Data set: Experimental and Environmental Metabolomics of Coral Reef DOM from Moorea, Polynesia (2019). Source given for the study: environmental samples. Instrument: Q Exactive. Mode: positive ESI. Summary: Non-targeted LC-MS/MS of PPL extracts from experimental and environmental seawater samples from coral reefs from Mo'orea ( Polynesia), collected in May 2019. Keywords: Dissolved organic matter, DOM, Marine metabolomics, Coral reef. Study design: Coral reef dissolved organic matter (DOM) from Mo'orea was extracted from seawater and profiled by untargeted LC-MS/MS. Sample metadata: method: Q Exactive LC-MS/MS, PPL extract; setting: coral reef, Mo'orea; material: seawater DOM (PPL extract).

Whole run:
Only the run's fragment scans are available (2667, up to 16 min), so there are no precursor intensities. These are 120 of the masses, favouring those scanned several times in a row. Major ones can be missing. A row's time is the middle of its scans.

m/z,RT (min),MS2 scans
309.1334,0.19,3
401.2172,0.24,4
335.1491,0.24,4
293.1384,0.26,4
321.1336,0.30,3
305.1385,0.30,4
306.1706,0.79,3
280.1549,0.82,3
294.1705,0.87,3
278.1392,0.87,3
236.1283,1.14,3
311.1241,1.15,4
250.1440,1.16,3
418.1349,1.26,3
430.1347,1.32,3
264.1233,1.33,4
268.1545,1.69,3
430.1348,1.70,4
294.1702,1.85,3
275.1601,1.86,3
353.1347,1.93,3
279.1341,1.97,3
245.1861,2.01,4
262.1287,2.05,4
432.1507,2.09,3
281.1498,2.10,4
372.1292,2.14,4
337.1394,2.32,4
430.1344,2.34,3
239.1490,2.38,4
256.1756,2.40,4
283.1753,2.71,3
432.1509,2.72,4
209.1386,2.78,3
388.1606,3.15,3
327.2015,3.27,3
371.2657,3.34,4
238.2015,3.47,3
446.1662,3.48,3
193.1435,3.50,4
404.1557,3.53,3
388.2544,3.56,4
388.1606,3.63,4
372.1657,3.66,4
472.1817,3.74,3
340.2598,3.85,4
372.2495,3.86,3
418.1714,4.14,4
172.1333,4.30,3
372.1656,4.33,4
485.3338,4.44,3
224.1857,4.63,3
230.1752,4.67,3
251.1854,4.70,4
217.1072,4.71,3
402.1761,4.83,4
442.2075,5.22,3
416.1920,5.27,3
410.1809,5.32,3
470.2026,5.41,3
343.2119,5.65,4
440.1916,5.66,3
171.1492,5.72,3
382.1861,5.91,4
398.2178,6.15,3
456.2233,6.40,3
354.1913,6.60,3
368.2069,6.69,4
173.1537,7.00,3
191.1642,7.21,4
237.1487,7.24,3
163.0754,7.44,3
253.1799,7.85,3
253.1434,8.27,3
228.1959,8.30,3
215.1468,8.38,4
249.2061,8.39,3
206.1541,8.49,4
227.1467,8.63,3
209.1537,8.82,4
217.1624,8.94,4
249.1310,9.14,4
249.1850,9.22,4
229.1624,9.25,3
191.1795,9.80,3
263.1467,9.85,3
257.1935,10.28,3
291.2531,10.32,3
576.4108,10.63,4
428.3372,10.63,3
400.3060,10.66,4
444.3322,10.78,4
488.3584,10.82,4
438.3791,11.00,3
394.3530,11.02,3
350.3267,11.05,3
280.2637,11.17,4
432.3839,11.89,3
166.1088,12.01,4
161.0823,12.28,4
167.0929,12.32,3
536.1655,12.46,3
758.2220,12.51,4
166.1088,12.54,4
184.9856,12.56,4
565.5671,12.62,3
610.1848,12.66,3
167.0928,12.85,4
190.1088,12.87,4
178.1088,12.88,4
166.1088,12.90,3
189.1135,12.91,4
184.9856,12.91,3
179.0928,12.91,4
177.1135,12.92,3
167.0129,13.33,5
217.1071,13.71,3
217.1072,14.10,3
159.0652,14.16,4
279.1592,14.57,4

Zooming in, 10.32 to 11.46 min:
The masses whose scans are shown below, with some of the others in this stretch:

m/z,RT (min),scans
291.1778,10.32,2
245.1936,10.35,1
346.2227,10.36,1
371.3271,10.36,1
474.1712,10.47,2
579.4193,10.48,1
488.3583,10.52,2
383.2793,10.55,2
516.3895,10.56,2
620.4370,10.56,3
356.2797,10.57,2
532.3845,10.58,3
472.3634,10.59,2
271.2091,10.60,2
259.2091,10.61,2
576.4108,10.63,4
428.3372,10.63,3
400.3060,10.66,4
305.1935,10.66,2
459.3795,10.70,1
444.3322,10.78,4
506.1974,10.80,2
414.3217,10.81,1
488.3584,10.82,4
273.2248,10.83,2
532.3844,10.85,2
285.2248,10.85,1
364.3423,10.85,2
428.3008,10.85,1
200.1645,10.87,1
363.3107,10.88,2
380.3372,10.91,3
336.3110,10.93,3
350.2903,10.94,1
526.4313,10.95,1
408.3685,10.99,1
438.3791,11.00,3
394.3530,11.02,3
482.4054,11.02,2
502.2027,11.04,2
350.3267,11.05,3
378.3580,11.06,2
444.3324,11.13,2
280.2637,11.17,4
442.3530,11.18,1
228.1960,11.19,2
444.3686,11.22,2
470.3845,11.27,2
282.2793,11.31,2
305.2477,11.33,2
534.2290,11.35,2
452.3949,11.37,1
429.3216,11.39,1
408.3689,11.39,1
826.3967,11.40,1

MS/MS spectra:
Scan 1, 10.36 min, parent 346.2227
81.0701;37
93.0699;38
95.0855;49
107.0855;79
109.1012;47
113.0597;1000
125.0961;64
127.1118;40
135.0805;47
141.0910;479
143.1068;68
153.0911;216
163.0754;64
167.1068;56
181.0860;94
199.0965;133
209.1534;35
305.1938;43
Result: Assigned ions: 141.0910 C8H13O2+, 113.0597 C6H9O2+. Ion C17H32NO6+, likely [M+NH4]+ of C17H28O6; structure open. Estimated probability 0.90.

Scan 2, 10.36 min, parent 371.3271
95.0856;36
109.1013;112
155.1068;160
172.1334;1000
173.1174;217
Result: Ion formula probably C21H43N2O3+. This ion alone may not settle the call. Estimated probability 0.76.

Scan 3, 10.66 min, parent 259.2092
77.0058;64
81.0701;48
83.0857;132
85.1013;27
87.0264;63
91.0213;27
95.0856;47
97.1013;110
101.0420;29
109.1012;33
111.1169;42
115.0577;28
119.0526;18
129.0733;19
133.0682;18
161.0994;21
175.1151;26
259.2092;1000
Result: Fragment formulas: 97.1013 C7H13+, 83.0857 C6H11+. Ion C15H31OS+, likely [M+H]+ of C15H30OS; structure open. Estimated probability 0.92.

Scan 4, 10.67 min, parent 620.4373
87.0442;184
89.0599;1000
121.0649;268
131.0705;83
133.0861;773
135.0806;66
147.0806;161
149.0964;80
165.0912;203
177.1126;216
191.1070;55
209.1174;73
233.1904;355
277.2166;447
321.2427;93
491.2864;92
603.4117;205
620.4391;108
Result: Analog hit: Nonoxynol-9 | CCCCCCCCCc1ccc(OCCOCCOCCOCCOCCOCCOCCOCCOCCO)cc1 | [M+NH4]+ | delta -14.0157 | -CH2. 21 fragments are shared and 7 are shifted. So [M+NH4]+ of C32H58O10. Most simply one CH2 fewer (demethylated form or lower homolog), position undetermined. The link is tentative.

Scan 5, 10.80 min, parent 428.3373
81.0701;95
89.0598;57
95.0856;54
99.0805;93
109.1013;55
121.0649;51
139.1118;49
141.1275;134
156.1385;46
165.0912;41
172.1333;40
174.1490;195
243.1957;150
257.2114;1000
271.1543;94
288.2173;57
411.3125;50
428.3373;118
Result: Ion formula probably C24H46NO5+. Estimated probability 0.82.

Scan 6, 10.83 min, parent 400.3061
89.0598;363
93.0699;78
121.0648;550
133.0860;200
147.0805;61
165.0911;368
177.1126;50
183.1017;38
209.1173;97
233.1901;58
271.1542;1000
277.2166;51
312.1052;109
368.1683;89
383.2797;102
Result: The ion is C22H42NO5+. Estimated probability 1.00. Class: Benzene and substituted derivatives.

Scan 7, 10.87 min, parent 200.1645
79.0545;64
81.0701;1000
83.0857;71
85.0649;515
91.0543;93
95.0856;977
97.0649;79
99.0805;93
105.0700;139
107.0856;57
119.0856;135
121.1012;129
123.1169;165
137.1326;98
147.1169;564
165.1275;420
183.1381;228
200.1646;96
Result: The ion is C11H22NO2+. Estimated probability 0.96.

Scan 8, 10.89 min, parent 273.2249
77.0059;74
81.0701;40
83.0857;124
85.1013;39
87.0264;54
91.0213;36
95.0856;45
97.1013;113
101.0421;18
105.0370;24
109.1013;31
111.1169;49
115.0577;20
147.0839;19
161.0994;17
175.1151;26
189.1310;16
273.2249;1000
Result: Ion C16H33OS+, likely [M+H]+ of C16H32OS; structure open. Estimated probability 0.90.

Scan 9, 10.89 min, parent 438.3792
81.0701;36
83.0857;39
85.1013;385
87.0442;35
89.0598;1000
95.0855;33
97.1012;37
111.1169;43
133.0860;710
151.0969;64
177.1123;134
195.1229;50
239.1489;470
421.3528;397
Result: Fragments: 421.3528 C23H49O6+, 239.1489 C10H23O6+, 85.1013 C6H13+. Ion C23H52NO6+, likely [M+NH4]+ of C23H48O6; structure open. Estimated probability 0.97. Class: Organooxygen compounds.

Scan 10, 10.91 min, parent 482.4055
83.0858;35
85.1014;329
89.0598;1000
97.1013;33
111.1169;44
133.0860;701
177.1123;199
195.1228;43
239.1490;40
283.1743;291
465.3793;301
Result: Ion C25H56NO7+, likely [M+NH4]+ of C25H52O7; structure open. Estimated probability 0.99. Class: Organooxygen compounds.

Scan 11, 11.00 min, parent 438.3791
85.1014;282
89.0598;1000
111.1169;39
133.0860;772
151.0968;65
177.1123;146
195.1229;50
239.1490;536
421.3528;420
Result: Ion C23H52NO6+, likely [M+NH4]+ of C23H48O6; structure open. Estimated probability 0.99. Class: Organooxygen compounds.

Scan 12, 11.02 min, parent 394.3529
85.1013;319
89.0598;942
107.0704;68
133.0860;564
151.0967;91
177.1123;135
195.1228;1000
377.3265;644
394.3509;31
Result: Ion C21H48NO5+, likely [M+NH4]+ of C21H44O5; structure open. Estimated probability 0.94. Class: Organooxygen compounds.
Structure candidates for C21H44O5 [M+NH4]+, most likely first: 2-[2-[2-(2-tridecoxyethoxy)ethoxy]ethoxy]ethanol, CCCCCCCCCCCCCOCCOCCOCCOCCO: 0.13; 2-[2-[2-(2-tridecan-7-yloxyethoxy)ethoxy]ethoxy]ethanol, CCCCCCC(CCCCCC)OCCOCCOCCOCCO: 0.06; CCCCCCCCCCCC(C)OCCOCCOCCOCCO (in silico): 0.04; none of these: 0.77

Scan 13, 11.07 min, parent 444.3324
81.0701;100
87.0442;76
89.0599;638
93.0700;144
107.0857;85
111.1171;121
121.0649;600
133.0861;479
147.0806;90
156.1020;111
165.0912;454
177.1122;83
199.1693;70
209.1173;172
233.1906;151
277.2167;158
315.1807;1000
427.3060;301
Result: Fragments: 315.1807 C16H27O6+, 121.0649 C8H9O+. The ion is C24H46NO6+. Estimated probability 1.00.

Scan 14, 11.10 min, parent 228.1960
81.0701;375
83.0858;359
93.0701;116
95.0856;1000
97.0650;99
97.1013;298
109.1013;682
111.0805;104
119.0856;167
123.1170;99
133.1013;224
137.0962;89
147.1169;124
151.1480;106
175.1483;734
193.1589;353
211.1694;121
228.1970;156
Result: The ion is C13H26NO2+. Estimated probability 1.00. Class: Fatty Acyls.

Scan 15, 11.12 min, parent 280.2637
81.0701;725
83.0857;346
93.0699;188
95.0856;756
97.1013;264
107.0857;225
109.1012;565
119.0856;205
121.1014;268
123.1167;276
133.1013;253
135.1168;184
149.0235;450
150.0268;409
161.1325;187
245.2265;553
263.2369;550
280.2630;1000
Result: The ion is C18H34NO+. Estimated probability 0.99.

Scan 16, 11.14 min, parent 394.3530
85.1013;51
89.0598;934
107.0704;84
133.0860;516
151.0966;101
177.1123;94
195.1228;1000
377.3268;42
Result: Ion C21H48NO5+, likely [M+NH4]+ of C21H44O5; structure open. Estimated probability 0.98. Class: Organooxygen compounds.
Structure candidates for C21H44O5 [M+NH4]+, most likely first: 2-[2-[2-(2-tridecoxyethoxy)ethoxy]ethoxy]ethanol, CCCCCCCCCCCCCOCCOCCOCCOCCO: 0.13; 2-[2-[2-(2-tridecan-7-yloxyethoxy)ethoxy]ethoxy]ethanol, CCCCCCC(CCCCCC)OCCOCCOCCOCCO: 0.06; CCCCCCCCCCCC(C)OCCOCCOCCOCCO (in silico): 0.04; none of these: 0.77

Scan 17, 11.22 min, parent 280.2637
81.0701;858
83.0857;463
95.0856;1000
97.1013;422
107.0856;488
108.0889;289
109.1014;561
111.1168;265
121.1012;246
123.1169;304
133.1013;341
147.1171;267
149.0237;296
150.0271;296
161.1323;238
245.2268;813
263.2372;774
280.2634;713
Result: Assigned ions: 263.2372 C18H31O+, 245.2268 C18H29+, 95.0856 C7H11+, 81.0701 C6H9+. The ion is C18H34NO+. Estimated probability 0.99.

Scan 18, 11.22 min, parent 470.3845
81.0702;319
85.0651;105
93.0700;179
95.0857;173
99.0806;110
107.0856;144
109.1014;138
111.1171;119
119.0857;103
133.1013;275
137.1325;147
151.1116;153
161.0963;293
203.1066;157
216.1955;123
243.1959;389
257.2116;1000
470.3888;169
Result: Ion formula probably C27H52NO5+. This scan alone may not settle the call. Estimated probability 0.89.

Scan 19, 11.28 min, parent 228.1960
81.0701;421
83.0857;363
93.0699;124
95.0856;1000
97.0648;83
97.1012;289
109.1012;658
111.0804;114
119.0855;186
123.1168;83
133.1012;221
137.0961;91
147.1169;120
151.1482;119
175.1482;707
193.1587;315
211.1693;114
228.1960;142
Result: Fragments: 175.1482 C13H19+, 95.0856 C7H11+. The ion is C13H26NO2+. Estimated probability 1.00. Class: Fatty Acyls.

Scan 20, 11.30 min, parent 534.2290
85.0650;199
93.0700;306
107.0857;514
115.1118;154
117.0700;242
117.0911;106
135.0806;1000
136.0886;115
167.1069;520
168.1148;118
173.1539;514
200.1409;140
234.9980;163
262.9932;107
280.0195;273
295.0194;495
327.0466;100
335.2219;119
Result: By mass alone: 173.1539 C10H21O2+, 167.1069 C10H15O2+, 135.0806 C9H11O+, 107.0857 C8H11+, 93.0700 C7H9+.

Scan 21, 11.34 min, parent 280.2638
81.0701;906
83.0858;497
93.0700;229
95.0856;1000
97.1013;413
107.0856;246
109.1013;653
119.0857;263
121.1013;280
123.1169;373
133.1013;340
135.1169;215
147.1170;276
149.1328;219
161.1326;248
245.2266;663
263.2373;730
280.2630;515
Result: Fragments: 263.2373 C18H31O+, 95.0856 C7H11+, 81.0701 C6H9+. The ion is C18H34NO+. Estimated probability 0.99. Class: Fatty Acyls.

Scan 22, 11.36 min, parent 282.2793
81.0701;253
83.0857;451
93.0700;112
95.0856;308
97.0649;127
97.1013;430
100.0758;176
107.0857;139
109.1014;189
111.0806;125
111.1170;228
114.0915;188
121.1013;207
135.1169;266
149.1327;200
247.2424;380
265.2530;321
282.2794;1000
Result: The ion is C18H36NO+. Estimated probability 1.00. Class: Fatty Acyls.

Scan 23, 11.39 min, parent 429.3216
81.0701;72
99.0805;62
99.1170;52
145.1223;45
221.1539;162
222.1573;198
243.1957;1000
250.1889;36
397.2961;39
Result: Fragment formulas: 243.1957 C14H27O3+, 221.1539 C14H21O2+, 145.1223 C8H17O2+, 99.1170 C7H15+, 99.0805 C6H11O+, 81.0701 C6H9+. Ion C24H45O6+, likely [M+H]+ of C24H44O6; structure open. Estimated probability 0.84.

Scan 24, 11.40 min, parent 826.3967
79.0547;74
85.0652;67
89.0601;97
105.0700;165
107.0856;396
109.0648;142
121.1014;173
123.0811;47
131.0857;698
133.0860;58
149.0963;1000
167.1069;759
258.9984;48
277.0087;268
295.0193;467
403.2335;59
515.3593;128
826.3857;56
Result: By mass alone: 167.1069 C10H15O2+, 149.0963 C10H13O+, 131.0857 C10H11+, 121.1014 C9H13+, 107.0856 C8H11+.

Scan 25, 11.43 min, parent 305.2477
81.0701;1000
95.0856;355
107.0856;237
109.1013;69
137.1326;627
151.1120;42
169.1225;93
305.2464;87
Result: Peaks explained: 137.1326 C10H17+, 95.0856 C7H11+, 81.0701 C6H9+. Ion C20H33O2+, likely [M+H]+ of C20H32O2; structure open. Estimated probability 0.87. Class: Prenol lipids.
Structure candidates for C20H32O2 [M+H]+, most likely first: C=CCC12CCCC1(OC1CC3CCC1(C)C3(C)C)OCC2: 0.08; CC1=CCC(CCOC(=O)CC2CC=C(C)C2(C)C)C1(C)C: 0.04; CC(C)=CC1C(C(=O)OC2CC3CCC2(C)C3(C)C)C1(C)C: 0.04; CC1(C)C2CCC(C2)C1C(=O)OC1CC2CCC1(C)C2(C)C: 0.03; none of these: 0.81

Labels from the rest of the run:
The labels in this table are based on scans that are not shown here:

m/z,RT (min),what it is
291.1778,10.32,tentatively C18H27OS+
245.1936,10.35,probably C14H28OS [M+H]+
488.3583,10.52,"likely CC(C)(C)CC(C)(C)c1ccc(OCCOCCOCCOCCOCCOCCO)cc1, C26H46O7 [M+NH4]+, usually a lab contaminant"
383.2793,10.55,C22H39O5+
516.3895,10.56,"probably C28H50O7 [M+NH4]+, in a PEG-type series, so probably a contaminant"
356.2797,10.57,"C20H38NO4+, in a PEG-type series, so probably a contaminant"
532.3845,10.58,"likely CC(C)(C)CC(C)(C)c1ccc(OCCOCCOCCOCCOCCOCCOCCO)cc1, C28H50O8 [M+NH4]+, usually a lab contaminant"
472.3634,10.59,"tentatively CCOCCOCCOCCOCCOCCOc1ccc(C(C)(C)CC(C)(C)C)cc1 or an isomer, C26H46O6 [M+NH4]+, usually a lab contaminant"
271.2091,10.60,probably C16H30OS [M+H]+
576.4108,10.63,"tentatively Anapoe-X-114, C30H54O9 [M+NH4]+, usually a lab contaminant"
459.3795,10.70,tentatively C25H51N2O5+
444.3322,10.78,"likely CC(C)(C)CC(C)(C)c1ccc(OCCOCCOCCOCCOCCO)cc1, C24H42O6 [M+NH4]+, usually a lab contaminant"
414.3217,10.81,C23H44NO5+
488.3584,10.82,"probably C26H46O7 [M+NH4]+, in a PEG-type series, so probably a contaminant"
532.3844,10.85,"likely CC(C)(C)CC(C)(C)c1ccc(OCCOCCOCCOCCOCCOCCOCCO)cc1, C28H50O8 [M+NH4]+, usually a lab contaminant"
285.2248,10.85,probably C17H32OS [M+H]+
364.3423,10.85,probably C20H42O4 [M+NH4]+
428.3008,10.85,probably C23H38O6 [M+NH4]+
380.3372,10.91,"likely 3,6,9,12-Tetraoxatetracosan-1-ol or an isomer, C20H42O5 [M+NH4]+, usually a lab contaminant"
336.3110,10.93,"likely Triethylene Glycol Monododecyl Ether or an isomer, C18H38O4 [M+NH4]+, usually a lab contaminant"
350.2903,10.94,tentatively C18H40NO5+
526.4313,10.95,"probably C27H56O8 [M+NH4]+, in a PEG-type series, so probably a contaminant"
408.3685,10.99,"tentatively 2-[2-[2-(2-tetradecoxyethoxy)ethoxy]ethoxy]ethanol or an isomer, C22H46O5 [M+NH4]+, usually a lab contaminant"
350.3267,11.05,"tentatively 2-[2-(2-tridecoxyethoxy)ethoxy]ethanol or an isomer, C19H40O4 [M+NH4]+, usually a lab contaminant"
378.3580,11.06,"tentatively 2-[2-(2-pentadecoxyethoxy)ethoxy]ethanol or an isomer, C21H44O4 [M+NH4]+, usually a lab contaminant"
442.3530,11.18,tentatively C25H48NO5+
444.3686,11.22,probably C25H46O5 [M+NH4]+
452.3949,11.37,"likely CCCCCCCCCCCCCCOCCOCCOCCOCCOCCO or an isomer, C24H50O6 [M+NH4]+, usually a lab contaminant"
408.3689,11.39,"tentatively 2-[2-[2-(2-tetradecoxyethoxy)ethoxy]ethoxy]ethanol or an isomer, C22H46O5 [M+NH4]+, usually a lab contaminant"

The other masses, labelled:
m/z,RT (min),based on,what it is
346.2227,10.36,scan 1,probably C17H28O6 [M+NH4]+
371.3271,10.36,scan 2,tentatively C21H43N2O3+
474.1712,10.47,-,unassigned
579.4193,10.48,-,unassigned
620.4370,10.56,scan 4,"probably C32H58O10 [M+NH4]+, in a PEG-type series, so probably a contaminant"
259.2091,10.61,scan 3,probably C15H30OS [M+H]+
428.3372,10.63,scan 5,"tentatively C24H46NO5+, in a PEG-type series, so probably a contaminant"
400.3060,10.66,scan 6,"C22H42NO5+, in a PEG-type series, so probably a contaminant"
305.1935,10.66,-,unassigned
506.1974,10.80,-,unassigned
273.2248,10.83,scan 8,probably C16H32OS [M+H]+
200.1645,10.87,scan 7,C11H22NO2+
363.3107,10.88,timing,"probably [M+H]+ of the molecule that gives 380.3372 (likely 3,6,9,12-Tetraoxatetracosan-1-ol or an isomer), usually a lab contaminant"
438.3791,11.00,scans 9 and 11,"probably C23H48O6 [M+NH4]+, in a PEG-type series, so probably a contaminant"
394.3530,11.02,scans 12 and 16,"probably C21H44O5 [M+NH4]+, in a PEG-type series, so probably a contaminant"
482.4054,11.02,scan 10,"probably C25H52O7 [M+NH4]+, in a PEG-type series, so probably a contaminant"
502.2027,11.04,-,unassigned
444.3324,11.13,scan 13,"C24H46NO6+, in a PEG-type series, so probably a contaminant"
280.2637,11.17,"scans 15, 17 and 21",C18H34NO+
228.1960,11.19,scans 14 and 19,C13H26NO2+
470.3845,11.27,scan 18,tentatively C27H52NO5+
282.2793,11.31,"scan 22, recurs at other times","C18H36NO+ (perhaps background, or a peak's tail)"
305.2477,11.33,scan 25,probably C20H32O2 [M+H]+
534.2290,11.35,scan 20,unassigned
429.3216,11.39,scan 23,probably C24H44O6 [M+H]+
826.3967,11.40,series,"probably an ethoxylated polymer, in a series with steps of C2H4O"

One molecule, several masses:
- At 10.91 min, 2 masses probably come from one molecule, likely 3,6,9,12-Tetraoxatetracosan-1-ol or an isomer (C20H42O5), usually a lab contaminant: 380.3372 [M+NH4]+ and 363.3107 [M+H]+.